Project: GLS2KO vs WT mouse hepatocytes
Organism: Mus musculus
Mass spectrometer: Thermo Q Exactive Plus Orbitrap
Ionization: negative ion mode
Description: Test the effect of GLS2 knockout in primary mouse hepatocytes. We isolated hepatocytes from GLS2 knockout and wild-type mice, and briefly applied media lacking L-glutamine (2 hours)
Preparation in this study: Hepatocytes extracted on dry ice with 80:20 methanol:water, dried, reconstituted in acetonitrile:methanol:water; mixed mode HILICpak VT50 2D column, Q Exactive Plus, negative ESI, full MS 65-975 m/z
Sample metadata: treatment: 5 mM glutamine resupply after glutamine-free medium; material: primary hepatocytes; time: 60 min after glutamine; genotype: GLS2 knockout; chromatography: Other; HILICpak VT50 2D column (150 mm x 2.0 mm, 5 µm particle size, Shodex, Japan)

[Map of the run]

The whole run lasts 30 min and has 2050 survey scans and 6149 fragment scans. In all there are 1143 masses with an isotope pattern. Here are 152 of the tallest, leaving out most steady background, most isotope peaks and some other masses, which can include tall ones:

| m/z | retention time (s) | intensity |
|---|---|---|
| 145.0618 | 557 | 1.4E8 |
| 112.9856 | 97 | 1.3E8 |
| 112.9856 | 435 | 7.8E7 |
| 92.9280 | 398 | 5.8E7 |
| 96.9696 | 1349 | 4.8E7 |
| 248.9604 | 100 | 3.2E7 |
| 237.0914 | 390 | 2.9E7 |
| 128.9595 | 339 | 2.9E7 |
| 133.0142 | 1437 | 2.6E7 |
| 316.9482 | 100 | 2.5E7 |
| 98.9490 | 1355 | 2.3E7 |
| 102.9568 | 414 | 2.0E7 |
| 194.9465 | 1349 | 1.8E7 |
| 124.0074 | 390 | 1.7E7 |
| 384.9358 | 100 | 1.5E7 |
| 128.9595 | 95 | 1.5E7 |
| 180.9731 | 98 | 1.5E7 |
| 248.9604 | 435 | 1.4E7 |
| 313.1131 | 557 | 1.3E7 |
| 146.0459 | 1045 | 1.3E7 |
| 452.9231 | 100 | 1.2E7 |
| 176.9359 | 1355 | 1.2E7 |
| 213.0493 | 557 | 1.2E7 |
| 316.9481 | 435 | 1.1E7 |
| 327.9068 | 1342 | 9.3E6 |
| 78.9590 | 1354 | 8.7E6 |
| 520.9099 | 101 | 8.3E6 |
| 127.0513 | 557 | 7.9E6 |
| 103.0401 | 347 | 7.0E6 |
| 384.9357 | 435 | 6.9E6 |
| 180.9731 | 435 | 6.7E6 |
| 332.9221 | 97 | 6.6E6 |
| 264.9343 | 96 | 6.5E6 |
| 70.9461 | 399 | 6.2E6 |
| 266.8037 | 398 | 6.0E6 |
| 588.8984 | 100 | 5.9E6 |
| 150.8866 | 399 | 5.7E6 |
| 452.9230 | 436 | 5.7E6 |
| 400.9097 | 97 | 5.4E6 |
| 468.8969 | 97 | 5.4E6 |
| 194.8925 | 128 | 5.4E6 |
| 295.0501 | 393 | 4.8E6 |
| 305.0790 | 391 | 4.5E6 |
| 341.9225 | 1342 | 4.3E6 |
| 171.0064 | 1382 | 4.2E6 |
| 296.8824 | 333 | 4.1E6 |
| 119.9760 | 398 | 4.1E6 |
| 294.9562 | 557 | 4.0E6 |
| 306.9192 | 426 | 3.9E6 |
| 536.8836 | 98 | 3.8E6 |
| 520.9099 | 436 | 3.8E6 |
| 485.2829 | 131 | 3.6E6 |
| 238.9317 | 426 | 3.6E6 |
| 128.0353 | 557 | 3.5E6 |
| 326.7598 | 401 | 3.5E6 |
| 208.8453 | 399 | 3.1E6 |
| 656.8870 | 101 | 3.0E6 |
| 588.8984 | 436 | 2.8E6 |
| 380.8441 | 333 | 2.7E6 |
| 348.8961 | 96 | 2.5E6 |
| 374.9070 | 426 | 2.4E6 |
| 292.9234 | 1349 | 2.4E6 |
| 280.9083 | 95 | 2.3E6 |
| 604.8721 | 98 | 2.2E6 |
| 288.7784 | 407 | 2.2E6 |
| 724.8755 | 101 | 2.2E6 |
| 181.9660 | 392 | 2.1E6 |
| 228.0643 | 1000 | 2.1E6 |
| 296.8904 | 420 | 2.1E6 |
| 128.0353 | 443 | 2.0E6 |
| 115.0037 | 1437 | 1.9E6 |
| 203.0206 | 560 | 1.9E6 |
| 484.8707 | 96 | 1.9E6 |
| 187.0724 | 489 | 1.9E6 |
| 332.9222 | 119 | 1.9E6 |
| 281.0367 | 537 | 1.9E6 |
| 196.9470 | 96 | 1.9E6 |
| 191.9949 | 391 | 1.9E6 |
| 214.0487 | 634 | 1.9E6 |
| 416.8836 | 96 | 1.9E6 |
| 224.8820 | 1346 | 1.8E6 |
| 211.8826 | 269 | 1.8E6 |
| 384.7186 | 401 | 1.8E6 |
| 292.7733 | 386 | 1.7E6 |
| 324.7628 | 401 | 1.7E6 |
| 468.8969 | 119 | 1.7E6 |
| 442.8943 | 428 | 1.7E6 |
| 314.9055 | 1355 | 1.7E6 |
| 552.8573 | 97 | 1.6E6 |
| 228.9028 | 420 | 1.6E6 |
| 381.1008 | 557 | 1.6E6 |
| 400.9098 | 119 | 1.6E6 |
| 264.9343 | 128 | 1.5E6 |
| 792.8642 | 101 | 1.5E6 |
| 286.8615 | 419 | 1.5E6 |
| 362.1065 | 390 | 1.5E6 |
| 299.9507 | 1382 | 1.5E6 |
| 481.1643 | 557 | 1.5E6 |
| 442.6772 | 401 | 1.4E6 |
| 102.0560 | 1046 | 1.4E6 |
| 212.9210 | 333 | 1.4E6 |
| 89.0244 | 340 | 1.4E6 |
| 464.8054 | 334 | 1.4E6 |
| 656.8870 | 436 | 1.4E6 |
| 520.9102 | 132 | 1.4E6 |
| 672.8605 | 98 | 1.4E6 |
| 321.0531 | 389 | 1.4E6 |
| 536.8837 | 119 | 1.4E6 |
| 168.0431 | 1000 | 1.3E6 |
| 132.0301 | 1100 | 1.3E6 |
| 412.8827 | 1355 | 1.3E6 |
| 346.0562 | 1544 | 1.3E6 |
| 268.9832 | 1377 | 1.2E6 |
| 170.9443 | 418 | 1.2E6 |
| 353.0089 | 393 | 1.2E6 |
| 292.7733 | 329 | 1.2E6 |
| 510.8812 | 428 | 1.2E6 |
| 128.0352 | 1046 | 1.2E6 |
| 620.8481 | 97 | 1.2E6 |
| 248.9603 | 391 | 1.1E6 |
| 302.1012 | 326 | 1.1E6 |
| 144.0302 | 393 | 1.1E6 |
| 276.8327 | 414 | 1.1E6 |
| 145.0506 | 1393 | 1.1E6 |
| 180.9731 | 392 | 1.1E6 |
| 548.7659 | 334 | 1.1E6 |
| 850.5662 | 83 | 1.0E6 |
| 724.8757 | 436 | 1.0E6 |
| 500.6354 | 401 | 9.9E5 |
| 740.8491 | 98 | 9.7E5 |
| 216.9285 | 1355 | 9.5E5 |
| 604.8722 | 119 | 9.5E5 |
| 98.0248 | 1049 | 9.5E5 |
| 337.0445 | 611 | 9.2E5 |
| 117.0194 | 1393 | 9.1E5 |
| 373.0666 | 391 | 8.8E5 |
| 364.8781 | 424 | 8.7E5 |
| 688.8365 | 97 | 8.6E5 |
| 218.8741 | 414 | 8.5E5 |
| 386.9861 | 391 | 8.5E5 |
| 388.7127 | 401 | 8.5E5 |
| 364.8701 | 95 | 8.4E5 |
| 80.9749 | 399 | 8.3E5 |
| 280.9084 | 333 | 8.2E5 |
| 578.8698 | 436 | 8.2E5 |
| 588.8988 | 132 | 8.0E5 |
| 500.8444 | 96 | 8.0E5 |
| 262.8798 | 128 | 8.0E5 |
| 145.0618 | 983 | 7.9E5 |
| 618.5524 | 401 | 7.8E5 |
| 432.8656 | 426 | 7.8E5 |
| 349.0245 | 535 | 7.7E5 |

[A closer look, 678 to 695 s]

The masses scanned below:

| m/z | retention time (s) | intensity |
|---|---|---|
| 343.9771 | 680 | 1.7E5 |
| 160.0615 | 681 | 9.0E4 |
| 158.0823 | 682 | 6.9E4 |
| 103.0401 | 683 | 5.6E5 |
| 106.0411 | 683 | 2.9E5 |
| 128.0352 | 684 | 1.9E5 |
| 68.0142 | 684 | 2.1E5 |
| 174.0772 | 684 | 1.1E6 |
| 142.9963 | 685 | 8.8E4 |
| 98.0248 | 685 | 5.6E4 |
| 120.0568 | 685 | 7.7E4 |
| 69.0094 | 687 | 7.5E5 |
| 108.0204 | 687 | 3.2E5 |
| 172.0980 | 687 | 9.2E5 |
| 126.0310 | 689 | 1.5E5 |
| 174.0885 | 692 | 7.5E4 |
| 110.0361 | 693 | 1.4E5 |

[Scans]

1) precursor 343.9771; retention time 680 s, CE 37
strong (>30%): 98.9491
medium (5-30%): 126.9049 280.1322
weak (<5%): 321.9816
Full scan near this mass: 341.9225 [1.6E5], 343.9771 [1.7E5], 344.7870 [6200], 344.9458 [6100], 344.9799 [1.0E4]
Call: Reads as inorganic or metal-containing ion.

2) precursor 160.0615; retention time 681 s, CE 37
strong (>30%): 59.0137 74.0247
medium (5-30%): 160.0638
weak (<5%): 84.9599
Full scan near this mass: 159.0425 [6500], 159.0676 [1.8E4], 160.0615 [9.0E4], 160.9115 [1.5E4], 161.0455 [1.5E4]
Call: Ion formula C6H10NO4-; adduct and structure open.
Peaks: 74.0247 C2H4NO2- (C4H6O2 lost); 59.0137 C2H3O2- (C4H7NO2 lost)

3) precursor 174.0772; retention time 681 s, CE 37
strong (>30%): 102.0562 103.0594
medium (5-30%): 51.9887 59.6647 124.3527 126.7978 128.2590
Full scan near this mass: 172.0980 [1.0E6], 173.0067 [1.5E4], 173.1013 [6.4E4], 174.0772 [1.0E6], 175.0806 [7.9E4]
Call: C7H12NO4-; most likely C7H13NO4 as [M-H]-. No structure assigned. Some main peaks are unassigned, so the spectrum may be mixed.

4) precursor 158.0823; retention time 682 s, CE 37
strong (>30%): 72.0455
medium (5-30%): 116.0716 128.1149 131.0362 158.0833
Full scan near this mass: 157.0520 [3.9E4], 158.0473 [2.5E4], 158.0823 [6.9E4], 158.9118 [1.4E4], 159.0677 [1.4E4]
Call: C7H12NO3-; most likely C7H13NO3 as [M-H]-. No structure assigned.
Peaks: 158.0833 C7H12NO3- (precursor); 116.0716 C5H10NO2- (C2H2O lost); 72.0455 C3H6NO- (C4H6O2 lost)

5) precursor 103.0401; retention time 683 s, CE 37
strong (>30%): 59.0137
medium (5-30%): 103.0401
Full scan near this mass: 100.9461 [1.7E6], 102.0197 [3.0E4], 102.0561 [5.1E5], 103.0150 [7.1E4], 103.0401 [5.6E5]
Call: Ion formula C4H7O3-; adduct and structure open.
Peaks: 103.0401 C4H7O3- (precursor); 59.0137 C2H3O2- (C2H4O lost)

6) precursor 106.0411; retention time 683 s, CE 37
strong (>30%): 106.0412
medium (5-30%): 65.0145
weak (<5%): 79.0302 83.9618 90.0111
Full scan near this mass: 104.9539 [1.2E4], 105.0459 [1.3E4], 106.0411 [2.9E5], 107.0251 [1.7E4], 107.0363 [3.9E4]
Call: C5H4N3-; most likely C5H5N3 as [M-H]-. No structure assigned.
Peaks: 106.0412 C5H4N3- (precursor); 79.0302 C4H3N2- (HCN lost); 65.0145 C3HN2- (C2H3N lost)

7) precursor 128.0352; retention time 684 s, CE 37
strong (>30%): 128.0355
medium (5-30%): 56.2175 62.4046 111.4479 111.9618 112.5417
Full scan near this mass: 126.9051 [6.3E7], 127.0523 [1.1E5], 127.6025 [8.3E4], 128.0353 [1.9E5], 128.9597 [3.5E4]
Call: Best ion formula, uncertain: C5H6NO3-. This ion alone may not settle the call.

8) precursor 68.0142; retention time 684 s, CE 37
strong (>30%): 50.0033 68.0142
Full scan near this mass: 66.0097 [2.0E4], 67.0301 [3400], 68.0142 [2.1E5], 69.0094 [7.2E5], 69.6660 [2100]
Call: C3H2NO-; most likely C3H3NO as [M-H]-. No structure assigned.
Peaks: 68.0142 C3H2NO- (precursor); 50.0033 C3N- (H2O lost)

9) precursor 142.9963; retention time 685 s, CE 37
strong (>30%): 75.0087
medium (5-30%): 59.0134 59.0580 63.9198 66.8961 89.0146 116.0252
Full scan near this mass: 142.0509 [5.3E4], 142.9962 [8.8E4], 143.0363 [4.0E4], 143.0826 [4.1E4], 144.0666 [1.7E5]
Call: Not annotated. The spectrum may be mixed.

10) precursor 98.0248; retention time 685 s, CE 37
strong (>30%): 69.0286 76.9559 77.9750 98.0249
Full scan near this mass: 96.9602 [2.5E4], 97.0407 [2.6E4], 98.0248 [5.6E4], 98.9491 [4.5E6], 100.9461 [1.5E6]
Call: Best ion formula, uncertain: C4H4NO2-. Some main peaks are unassigned, so the spectrum may be mixed.

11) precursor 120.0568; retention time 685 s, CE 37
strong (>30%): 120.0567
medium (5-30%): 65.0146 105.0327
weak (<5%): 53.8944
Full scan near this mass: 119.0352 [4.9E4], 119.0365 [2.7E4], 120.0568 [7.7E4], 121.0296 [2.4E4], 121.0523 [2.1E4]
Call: C6H6N3-; most likely C6H7N3 as [M-H]-. No structure assigned.
Peaks: 120.0567 C6H6N3- (precursor); 105.0327 C5H3N3-•; 65.0146 C3HN2- (C3H5N lost)

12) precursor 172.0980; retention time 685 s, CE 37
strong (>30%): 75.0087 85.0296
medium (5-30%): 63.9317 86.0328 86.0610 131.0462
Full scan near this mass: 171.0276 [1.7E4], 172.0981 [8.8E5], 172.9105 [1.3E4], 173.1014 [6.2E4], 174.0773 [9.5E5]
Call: Ion formula C8H14NO3-; adduct and structure open.
Peaks: 86.0610 C4H8NO- (C4H6O2 lost); 85.0296 C4H5O2- (C4H9NO lost); 75.0087 C2H3O3- (C6H11N lost)

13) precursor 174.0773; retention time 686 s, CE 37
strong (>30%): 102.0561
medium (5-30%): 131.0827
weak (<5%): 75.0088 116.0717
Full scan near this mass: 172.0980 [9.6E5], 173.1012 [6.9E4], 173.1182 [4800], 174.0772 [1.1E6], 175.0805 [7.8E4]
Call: C7H12NO4-; most likely C7H13NO4 as [M-H]-. No structure assigned. Class: Carboxylic acids and derivatives.
Peaks: 116.0717 C5H10NO2- (C2H2O2 lost); 102.0561 C4H8NO2- (C3H4O2 lost); 75.0088 C2H3O3- (C5H9NO lost)

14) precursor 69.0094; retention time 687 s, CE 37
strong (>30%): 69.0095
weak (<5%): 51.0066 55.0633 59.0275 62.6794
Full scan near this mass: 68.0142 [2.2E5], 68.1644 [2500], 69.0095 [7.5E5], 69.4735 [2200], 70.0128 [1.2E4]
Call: Best ion formula, uncertain: C2HN2O-.

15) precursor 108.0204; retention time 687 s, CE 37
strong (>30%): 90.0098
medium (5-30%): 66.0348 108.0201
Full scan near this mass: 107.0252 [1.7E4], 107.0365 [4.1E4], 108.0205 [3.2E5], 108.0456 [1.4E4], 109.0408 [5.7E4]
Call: C4H2N3O-; most likely C4H3N3O as [M-H]-. No structure assigned.
Peaks: 108.0201 C4H2N3O- (precursor); 90.0098 C4N3- (H2O lost)
Possible structures for C4H3N3O [M-H]- (probability): 2-[amino(hydroxy)methylidene]propanedinitrile, N#CC(C#N)=C(N)O 0.20; N#CCC(C#N)=NO (in silico) 0.11; 2-[(hydroxyamino)methylidene]propanedinitrile, N#CC(C#N)=CNO 0.07; none of these 0.62

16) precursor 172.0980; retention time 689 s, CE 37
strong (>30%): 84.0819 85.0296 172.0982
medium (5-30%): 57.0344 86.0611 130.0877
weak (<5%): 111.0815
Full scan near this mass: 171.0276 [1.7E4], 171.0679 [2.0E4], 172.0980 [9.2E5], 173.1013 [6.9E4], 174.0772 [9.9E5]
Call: C8H14NO3-; most likely C8H15NO3 as [M-H]-. No structure assigned.
Peaks: 172.0982 C8H14NO3- (precursor); 130.0877 C6H12NO2- (C2H2O lost); 111.0815 C7H11O- (CH3NO2 lost); 86.0611 C4H8NO- (C4H6O2 lost); 85.0296 C4H5O2- (C4H9NO lost); 84.0819 C5H10N- (C3H4O3 lost); 57.0344 C3H5O- (C5H9NO2 lost)
Possible structures for C8H15NO3 [M-H]- (probability): CC(C)(C(=O)O)N1CCOCC1 0.33; none of these 0.67

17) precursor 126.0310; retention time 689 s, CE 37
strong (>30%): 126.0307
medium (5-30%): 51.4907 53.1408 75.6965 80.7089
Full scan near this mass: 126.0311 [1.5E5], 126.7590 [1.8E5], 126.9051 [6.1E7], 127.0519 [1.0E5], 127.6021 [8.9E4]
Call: Best ion formula, uncertain: C4H4N3O2-. This ion alone may not settle the call.

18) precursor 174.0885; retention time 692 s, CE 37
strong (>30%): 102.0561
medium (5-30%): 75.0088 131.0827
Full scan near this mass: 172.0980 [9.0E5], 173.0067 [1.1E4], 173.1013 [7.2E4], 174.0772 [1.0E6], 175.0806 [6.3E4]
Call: C6H12N3O3-; most likely C6H13N3O3 as [M-H]-. No structure assigned.
Peaks: 131.0827 C5H11N2O2- (HNCO lost); 102.0561 C4H8NO2- (C2H4N2O lost); 75.0088 C2H3O3- (C4H9N3 lost)
Possible structures for C6H13N3O3 [M-H]- (probability): Citrulline, NC(=O)NCCCC(N)C(=O)O 0.34; none of these 0.66

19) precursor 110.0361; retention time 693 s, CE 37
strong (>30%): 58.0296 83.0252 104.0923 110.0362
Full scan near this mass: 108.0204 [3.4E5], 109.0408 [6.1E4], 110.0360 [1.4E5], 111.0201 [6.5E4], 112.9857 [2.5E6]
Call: C4H4N3O-; most likely C4H5N3O as [M-H]-. No structure assigned.

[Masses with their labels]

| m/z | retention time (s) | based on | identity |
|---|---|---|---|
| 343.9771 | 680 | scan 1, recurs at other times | probably an inorganic or metal-containing ion (perhaps background, or a peak's tail) |
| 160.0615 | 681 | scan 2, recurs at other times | C6H10NO4- (perhaps background, or a peak's tail) |
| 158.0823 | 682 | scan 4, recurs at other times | probably C7H13NO3 [M-H]- (perhaps background, or a peak's tail) |
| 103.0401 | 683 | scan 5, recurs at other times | C4H7O3- (perhaps background, or a peak's tail) |
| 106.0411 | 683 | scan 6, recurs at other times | probably C5H5N3 [M-H]- (perhaps background, or a peak's tail) |
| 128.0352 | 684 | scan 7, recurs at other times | tentatively C5H6NO3- (perhaps background, or a peak's tail) |
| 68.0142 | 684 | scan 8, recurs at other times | probably C3H3NO [M-H]- (perhaps background, or a peak's tail) |
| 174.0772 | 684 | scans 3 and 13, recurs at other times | probably C7H13NO4 [M-H]- (the spectrum may be mixed) (perhaps background, or a peak's tail) |
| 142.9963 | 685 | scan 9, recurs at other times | unknown (perhaps background, or a peak's tail) |
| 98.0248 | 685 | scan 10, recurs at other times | tentatively C4H4NO2- (the spectrum may be mixed) (perhaps background, or a peak's tail) |
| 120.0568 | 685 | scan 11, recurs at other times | probably C6H7N3 [M-H]- (perhaps background, or a peak's tail) |
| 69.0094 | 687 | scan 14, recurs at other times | tentatively C2HN2O- (perhaps background, or a peak's tail) |
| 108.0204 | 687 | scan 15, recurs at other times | probably C4H3N3O [M-H]- (perhaps background, or a peak's tail) |
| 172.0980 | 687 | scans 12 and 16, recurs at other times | probably C8H15NO3 [M-H]- (perhaps background, or a peak's tail) |
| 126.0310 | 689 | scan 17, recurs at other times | tentatively C4H4N3O2- (perhaps background, or a peak's tail) |
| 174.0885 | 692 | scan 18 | probably C6H13N3O3 [M-H]- |
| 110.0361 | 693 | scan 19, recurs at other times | probably C4H5N3O [M-H]- (perhaps background, or a peak's tail) |